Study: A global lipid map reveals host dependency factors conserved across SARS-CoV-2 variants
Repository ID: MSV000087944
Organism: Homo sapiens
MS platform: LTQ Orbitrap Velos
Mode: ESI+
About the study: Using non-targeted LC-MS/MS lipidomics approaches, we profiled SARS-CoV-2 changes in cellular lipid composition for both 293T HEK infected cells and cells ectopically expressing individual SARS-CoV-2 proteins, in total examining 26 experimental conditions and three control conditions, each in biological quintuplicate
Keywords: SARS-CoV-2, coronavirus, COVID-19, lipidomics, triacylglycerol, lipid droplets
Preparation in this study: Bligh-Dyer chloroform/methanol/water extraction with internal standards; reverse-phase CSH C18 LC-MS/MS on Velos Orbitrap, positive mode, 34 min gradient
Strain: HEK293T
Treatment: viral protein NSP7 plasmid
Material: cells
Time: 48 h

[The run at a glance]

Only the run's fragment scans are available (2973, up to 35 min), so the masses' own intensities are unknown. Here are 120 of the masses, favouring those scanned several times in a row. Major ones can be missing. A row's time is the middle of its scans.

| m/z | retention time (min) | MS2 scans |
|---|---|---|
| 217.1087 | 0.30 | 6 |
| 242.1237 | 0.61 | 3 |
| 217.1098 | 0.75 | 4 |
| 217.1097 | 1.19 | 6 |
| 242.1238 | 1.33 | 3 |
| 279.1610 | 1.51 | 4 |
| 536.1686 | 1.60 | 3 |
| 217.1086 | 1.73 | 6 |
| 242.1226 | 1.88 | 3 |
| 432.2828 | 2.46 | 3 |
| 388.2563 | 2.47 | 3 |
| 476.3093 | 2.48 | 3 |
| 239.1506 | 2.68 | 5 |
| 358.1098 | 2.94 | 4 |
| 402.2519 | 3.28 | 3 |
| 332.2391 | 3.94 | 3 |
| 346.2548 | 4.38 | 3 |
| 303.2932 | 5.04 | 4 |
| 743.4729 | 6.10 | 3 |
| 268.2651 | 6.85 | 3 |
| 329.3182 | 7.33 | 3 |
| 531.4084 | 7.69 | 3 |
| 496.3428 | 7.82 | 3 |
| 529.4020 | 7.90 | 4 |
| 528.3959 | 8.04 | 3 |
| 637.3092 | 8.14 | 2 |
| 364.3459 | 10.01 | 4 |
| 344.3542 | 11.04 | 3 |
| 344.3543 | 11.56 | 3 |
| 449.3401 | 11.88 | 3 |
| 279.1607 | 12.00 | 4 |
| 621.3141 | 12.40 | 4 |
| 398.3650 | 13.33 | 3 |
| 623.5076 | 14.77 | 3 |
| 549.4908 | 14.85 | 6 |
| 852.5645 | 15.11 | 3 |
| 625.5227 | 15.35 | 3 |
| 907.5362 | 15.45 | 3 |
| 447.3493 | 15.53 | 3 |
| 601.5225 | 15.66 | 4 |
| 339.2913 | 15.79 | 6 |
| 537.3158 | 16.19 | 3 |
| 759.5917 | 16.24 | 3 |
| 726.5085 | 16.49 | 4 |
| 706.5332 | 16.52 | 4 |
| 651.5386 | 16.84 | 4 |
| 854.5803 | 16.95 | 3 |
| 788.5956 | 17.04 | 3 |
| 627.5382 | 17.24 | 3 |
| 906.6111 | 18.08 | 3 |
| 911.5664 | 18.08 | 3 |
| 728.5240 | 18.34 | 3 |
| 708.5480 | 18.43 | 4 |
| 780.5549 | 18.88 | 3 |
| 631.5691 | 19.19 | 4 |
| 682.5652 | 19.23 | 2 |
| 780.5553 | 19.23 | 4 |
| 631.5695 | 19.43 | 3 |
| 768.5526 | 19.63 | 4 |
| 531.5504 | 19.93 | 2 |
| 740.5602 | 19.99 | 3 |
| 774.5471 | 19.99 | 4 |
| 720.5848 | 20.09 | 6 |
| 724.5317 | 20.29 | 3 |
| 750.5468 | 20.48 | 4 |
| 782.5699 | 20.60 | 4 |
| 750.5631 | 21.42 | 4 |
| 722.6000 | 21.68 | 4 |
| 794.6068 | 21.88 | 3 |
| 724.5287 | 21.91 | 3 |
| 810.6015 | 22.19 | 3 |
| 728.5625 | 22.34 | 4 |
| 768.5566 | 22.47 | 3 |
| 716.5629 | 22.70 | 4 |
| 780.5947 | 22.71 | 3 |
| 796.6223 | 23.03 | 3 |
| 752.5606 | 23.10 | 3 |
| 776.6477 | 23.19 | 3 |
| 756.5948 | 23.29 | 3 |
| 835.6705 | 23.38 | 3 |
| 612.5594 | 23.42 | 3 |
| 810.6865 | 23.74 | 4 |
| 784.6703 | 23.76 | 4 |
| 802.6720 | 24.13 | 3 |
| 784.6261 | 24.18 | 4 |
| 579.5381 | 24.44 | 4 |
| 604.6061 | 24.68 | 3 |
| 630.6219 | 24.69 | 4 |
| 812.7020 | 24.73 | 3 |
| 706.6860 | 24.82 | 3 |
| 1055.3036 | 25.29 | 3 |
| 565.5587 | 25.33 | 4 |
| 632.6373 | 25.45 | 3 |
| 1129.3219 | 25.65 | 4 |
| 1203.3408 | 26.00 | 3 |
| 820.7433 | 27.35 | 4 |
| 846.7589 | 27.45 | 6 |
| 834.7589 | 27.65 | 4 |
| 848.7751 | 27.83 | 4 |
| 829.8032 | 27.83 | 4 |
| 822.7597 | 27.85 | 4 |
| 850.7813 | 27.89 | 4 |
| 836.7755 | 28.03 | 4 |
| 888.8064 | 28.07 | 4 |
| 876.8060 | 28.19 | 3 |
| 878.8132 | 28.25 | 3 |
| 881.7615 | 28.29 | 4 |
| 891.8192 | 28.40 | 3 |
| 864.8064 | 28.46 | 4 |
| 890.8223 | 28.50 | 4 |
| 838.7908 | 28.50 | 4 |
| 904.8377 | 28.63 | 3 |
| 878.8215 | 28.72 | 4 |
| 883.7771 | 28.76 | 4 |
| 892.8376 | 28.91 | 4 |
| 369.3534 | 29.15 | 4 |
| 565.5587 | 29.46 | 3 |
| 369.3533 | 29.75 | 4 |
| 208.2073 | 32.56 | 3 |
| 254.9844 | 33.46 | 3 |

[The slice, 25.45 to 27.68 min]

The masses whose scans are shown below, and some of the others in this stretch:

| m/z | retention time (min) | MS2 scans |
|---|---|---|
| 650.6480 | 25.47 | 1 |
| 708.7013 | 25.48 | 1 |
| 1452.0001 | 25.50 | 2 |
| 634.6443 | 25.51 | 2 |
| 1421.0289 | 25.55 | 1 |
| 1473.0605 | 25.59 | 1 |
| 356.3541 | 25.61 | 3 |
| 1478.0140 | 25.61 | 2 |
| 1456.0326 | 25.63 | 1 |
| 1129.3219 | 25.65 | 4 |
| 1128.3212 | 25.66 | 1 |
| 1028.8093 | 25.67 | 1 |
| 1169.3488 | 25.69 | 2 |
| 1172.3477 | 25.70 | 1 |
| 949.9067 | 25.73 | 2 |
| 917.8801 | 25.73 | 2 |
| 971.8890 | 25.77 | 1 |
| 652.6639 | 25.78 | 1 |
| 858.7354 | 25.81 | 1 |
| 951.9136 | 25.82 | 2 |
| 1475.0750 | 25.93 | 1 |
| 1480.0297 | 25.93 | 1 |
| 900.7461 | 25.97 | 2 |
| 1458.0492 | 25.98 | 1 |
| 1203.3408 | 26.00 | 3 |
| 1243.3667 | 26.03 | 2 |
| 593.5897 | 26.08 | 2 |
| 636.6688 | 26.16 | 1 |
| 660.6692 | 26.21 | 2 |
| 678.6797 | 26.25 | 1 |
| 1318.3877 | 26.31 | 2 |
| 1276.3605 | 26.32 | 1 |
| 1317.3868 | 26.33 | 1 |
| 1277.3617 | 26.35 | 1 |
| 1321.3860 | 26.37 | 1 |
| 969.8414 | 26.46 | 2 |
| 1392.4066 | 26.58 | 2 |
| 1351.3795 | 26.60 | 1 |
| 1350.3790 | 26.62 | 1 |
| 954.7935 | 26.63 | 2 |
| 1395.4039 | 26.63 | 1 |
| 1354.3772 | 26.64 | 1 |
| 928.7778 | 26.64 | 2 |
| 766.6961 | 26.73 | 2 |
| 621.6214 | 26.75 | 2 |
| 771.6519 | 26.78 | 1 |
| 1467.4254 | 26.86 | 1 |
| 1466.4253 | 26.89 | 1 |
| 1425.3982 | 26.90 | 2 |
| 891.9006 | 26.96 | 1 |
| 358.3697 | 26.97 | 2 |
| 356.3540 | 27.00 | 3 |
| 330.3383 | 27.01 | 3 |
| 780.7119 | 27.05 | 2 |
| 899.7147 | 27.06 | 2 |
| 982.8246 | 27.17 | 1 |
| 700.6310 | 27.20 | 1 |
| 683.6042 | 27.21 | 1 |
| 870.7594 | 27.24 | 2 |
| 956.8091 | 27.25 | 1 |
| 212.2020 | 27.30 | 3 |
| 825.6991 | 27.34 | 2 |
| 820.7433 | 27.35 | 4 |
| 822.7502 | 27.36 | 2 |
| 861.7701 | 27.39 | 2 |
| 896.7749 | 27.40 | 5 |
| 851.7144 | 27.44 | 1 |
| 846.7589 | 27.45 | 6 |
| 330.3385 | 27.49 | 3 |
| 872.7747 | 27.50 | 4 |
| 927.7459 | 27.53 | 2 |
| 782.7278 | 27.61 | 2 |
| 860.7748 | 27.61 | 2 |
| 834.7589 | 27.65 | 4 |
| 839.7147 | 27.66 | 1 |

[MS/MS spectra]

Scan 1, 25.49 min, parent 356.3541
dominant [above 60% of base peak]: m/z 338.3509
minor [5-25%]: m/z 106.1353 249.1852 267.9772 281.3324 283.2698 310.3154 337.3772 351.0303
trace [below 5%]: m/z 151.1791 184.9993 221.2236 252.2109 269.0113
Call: The ion is C22H46NO2+. Some main peaks are unassigned, so the spectrum may be mixed.

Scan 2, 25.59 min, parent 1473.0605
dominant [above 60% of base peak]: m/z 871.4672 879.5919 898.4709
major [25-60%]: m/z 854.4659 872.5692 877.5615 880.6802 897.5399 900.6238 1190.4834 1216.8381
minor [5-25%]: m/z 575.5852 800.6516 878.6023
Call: Ion formula probably C81H152NO17P2+. Some main peaks are unassigned, so the spectrum may be mixed.

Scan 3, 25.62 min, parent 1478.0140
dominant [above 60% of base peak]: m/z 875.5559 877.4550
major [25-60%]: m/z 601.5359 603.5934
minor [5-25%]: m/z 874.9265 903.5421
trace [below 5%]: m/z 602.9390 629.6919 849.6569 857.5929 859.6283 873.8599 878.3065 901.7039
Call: Ion formula probably C81H148NaO17P2+. This scan alone may not settle the call. Some main peaks are unassigned, so the spectrum may be mixed.

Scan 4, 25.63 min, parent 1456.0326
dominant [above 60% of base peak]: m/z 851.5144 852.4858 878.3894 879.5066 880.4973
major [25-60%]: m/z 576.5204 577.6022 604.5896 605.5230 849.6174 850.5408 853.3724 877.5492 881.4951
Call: Ion formula probably C81H149O17P2+. This ion alone may not settle the call. Some main peaks are unassigned, so the spectrum may be mixed.

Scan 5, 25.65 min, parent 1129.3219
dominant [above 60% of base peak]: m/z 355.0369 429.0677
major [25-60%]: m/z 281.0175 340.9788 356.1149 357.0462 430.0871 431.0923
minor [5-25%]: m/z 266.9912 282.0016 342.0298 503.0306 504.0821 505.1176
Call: Likely siloxane background ion. This scan alone may not settle the call. (p = 0.93)

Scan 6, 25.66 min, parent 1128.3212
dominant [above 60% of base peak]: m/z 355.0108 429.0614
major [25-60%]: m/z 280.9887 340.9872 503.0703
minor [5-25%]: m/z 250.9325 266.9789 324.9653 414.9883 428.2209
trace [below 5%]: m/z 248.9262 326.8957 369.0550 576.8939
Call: Likely siloxane background ion. This scan alone may not settle the call. (p = 0.93)

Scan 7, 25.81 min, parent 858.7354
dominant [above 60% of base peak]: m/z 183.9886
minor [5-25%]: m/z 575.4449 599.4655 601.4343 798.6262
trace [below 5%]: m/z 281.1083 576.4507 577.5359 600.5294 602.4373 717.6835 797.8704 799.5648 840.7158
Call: Ion formula probably C50H101NO7P+. This scan alone may not settle the call.

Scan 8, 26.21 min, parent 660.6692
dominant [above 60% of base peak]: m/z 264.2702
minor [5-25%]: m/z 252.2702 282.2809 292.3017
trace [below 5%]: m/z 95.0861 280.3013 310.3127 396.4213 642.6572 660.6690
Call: Cer 18:1;O2/26:0, C44H87NO3, [M+H-H2O]+; ceramide by its class-specific fragments.

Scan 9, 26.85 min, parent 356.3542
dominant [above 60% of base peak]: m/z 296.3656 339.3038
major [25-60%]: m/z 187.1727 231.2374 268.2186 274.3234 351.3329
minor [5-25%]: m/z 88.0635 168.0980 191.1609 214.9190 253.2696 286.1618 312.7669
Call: The ion is C22H46NO2+.

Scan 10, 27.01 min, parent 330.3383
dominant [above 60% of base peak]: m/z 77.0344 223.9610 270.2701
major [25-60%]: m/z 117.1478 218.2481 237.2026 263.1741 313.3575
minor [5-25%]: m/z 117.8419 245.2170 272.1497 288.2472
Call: Ion formula probably C20H44NO2+. Some main peaks are unassigned, so the spectrum may be mixed.

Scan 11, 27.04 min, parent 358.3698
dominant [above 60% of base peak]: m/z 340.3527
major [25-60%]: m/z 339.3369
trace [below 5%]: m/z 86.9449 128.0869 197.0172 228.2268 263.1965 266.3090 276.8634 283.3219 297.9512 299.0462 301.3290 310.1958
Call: The ion is C22H48NO2+. This scan alone may not settle the call.

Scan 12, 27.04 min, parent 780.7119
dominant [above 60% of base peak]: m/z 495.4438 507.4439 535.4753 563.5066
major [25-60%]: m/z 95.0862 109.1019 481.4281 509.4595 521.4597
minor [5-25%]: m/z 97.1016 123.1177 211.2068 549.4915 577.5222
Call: triacylglycerol; TG 45:1; C48H90O6; [M+NH4]+.

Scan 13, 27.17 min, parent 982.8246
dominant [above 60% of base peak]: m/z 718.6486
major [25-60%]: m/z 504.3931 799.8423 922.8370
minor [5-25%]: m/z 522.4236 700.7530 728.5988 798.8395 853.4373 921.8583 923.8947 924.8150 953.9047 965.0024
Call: The ion is C58H113NO8P+. This ion alone may not settle the call.

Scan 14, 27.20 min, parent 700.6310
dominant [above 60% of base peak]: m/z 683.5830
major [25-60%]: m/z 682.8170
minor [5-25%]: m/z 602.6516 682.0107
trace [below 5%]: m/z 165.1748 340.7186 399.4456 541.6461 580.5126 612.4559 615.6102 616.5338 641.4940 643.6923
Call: Ion formula probably C42H86NO4S+. This scan alone may not settle the call.

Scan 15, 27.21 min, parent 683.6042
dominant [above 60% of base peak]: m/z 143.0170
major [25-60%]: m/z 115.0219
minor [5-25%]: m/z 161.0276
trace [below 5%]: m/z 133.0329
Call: Ion formula probably C42H83O4S+. (p = 0.76)

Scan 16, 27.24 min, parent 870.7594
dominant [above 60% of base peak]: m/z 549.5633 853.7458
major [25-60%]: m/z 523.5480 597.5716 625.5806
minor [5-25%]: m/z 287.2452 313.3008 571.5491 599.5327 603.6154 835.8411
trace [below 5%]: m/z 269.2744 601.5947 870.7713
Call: Ion formula probably C55H100NO6+. (p = 0.90)

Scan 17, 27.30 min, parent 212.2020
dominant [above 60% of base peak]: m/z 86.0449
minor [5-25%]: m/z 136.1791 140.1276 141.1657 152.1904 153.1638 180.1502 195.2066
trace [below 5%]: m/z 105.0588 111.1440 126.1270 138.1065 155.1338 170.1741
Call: Ion formula probably C13H26NO+. Some main peaks are unassigned, so the spectrum may be mixed.

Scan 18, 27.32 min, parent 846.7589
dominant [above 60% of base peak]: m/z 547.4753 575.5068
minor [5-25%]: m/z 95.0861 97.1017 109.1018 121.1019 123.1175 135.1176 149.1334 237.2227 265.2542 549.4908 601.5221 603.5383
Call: Level 3: TG 50:3 | C53H96O6 | [M+NH4]+. Only the total of carbons and double bonds is known.

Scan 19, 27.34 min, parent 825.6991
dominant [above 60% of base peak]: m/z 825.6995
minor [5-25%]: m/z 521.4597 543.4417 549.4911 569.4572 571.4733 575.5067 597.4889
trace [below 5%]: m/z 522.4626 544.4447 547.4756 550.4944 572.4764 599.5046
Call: Likely formula C51H94O6 ([M+Na]+, ion C51H94NaO6+). (p = 0.98) Likely class: Glycerolipids.

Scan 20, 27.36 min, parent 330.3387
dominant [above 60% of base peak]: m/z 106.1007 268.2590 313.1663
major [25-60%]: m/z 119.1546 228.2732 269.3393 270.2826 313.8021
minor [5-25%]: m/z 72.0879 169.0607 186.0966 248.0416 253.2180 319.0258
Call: Ion formula probably C20H44NO2+. Some main peaks are unassigned, so the spectrum may be mixed.

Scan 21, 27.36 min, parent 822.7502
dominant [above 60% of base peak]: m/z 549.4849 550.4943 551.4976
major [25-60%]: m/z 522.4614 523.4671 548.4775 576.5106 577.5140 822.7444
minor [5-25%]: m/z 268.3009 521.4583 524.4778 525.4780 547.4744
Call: Ion formula probably C51H98NO6+. What was isolated is the M+2 isotope of that ion.

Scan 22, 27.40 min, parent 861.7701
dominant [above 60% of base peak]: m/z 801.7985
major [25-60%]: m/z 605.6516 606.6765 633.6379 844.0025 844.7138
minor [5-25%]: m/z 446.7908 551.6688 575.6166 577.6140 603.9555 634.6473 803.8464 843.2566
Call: Ion formula probably C53H101N2O6+. This ion alone may not settle the call.

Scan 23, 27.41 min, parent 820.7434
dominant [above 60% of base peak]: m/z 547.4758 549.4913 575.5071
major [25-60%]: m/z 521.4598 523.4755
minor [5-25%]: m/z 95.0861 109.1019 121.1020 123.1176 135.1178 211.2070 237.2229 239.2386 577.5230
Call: Appears at about the same time as scan 19, and the two masses fit one molecule, C51H94O6, as [M+Na]+ there and [M+NH4]+ here. Peaks explained: 549.4913 C35H65O4+, 547.4758 C35H63O4+. Level 3: TG 48:2 | C51H94O6 | [M+NH4]+. Only the total of carbons and double bonds is known.

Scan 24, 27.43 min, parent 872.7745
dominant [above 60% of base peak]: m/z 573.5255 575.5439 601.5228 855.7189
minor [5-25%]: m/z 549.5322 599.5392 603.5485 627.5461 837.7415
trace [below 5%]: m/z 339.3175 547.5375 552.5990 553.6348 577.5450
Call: The ion is C55H102NO6+.

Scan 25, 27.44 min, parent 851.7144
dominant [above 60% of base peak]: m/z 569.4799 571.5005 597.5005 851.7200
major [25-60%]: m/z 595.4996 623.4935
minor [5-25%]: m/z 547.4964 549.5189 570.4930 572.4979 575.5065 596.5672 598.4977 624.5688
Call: Appears at about the same time as scan 18, and the two masses fit one molecule, C53H96O6, as [M+NH4]+ there and [M+Na]+ here. So this ion is probably C53H96NaO6+.

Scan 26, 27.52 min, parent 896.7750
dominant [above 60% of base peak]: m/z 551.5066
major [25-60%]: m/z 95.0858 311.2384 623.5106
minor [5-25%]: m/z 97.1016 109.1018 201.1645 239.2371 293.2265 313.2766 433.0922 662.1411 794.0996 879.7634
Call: [M+NH4]+ of TG 54:6, C57H98O6 (rule-based lipid annotation).

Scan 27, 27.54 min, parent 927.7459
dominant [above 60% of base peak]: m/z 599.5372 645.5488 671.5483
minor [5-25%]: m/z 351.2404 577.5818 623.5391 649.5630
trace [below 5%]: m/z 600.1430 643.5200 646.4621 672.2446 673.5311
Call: The ion is C59H100NaO6+. This scan alone may not settle the call.

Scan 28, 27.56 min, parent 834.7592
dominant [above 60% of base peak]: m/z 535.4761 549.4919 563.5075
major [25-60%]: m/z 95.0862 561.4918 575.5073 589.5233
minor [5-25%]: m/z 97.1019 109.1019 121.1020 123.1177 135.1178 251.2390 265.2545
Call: Fragment formulas: 563.5075 C36H67O4+, 561.4918 C36H65O4+, 549.4919 C35H65O4+, 535.4761 C34H63O4+. Level 3: TG 49:2 | C52H96O6 | [M+NH4]+.

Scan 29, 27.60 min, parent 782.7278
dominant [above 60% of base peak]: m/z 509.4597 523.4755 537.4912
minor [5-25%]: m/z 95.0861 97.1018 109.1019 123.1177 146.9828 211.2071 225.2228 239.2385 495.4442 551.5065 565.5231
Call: Assigned ions: 537.4912 C34H65O4+, 523.4755 C33H63O4+, 509.4597 C32H61O4+. Lipid: TG 45:0 (C48H92O6, [M+NH4]+).

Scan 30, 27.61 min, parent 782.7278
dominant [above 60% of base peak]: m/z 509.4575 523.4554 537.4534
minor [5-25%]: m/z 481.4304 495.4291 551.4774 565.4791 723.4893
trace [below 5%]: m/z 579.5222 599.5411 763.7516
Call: The ion is C48H96NO6+.

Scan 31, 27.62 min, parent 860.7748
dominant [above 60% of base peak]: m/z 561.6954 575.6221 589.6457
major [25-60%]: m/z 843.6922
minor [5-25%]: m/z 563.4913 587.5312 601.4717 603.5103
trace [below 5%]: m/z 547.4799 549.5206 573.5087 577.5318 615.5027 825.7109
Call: Ion formula probably C54H102NO6+.

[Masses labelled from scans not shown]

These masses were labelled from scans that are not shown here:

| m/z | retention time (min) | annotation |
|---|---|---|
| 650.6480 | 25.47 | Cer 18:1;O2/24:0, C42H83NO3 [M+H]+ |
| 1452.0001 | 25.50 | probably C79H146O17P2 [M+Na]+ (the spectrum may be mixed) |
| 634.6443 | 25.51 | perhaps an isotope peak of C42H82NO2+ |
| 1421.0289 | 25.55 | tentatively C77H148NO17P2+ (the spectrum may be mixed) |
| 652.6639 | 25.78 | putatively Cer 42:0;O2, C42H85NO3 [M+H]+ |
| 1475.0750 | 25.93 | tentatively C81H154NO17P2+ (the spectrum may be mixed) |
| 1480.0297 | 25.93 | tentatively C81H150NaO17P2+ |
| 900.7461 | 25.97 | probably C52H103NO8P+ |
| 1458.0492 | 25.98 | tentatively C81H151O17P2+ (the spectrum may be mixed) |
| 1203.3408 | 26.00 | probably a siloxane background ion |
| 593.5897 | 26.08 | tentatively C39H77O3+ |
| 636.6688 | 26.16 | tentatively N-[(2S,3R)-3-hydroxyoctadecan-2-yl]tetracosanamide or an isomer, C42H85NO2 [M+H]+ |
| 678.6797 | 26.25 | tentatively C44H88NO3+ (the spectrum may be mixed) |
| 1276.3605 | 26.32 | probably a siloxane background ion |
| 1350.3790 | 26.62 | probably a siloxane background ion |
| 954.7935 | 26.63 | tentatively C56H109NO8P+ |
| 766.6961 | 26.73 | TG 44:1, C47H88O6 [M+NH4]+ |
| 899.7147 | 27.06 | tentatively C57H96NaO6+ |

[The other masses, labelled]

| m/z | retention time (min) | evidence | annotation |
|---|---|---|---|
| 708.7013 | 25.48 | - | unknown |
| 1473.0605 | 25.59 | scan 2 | tentatively C81H152NO17P2+ (the spectrum may be mixed) |
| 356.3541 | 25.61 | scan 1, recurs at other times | probably C22H46NO2+ (the spectrum may be mixed) (perhaps background, or a peak's tail) |
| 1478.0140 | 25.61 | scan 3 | tentatively C81H148NaO17P2+ (the spectrum may be mixed) |
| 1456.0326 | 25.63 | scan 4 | tentatively C81H149O17P2+ (the spectrum may be mixed) |
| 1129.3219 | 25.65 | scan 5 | probably a siloxane background ion |
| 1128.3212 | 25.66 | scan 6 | probably a siloxane background ion |
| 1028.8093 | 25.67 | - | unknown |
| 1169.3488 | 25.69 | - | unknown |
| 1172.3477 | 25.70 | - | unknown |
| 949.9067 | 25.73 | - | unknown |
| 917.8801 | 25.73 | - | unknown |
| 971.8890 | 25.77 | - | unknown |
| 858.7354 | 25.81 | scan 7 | tentatively C50H101NO7P+ |
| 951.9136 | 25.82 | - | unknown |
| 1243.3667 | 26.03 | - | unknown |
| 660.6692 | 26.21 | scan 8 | Cer 18:1;O2/26:0, C44H87NO3 [M+H-H2O]+ |
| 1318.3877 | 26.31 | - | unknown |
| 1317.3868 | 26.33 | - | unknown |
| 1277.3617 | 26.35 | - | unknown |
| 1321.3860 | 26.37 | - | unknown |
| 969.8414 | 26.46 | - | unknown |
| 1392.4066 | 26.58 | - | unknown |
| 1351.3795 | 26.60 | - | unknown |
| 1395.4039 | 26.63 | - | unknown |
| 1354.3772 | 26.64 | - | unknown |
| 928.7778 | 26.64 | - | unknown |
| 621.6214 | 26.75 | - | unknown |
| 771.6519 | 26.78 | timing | probably [M+Na]+ of the molecule that gives 766.6961 (TG 44:1) |
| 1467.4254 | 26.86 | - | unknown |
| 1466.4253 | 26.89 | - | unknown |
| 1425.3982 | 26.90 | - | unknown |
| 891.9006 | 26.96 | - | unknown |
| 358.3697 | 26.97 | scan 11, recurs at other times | probably C22H48NO2+ (perhaps background, or a peak's tail) |
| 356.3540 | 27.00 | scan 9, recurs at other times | probably C22H46NO2+ (perhaps background, or a peak's tail) |
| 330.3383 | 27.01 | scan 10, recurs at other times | tentatively C20H44NO2+ (the spectrum may be mixed) (perhaps background, or a peak's tail) |
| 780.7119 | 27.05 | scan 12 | TG 45:1, C48H90O6 [M+NH4]+ |
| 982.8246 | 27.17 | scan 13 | probably C58H113NO8P+ |
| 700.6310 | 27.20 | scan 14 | tentatively C42H86NO4S+ |
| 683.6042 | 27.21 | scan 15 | tentatively C42H83O4S+ |
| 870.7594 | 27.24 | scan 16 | tentatively C55H100NO6+ |
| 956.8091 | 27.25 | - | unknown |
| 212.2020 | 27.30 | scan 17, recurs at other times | tentatively C13H26NO+ (the spectrum may be mixed) (perhaps background, or a peak's tail) |
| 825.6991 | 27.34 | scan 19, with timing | probably [M+Na]+ of the molecule that gives 820.7433 (TG 48:2) |
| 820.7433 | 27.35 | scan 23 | TG 48:2, C51H94O6 [M+NH4]+ |
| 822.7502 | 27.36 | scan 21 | perhaps an isotope peak of C51H98NO6+ |
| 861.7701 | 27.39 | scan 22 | tentatively C53H101N2O6+ |
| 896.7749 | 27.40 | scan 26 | TG 54:6, C57H98O6 [M+NH4]+ |
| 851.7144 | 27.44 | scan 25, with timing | probably [M+Na]+ of the molecule that gives 846.7589 (TG 50:3) |
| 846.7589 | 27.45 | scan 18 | TG 50:3, C53H96O6 [M+NH4]+ |
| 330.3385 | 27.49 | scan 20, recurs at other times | tentatively C20H44NO2+ (the spectrum may be mixed) (perhaps background, or a peak's tail) |
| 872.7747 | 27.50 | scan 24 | probably C55H102NO6+ |
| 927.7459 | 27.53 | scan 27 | probably C59H100NaO6+ |
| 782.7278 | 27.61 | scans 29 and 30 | TG 45:0, C48H92O6 [M+NH4]+ |
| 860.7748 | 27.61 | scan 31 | tentatively C54H102NO6+ |
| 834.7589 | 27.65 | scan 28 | TG 49:2, C52H96O6 [M+NH4]+ |
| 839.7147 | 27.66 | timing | probably [M+Na]+ of the molecule that gives 834.7589 (TG 49:2) |

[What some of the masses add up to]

- At 26.73 min, 2 masses probably come from one molecule, TG 44:1 (C47H88O6): 766.6961 [M+NH4]+ and 771.6519 [M+Na]+.
- At 27.35 min, 2 masses probably come from one molecule, TG 48:2 (C51H94O6): 820.7433 [M+NH4]+ and 825.6991 [M+Na]+.
- At 27.45 min, 2 masses probably come from one molecule, TG 50:3 (C53H96O6): 846.7589 [M+NH4]+ and 851.7144 [M+Na]+.
- At 27.65 min, 2 masses probably come from one molecule, TG 49:2 (C52H96O6): 834.7589 [M+NH4]+ and 839.7147 [M+Na]+.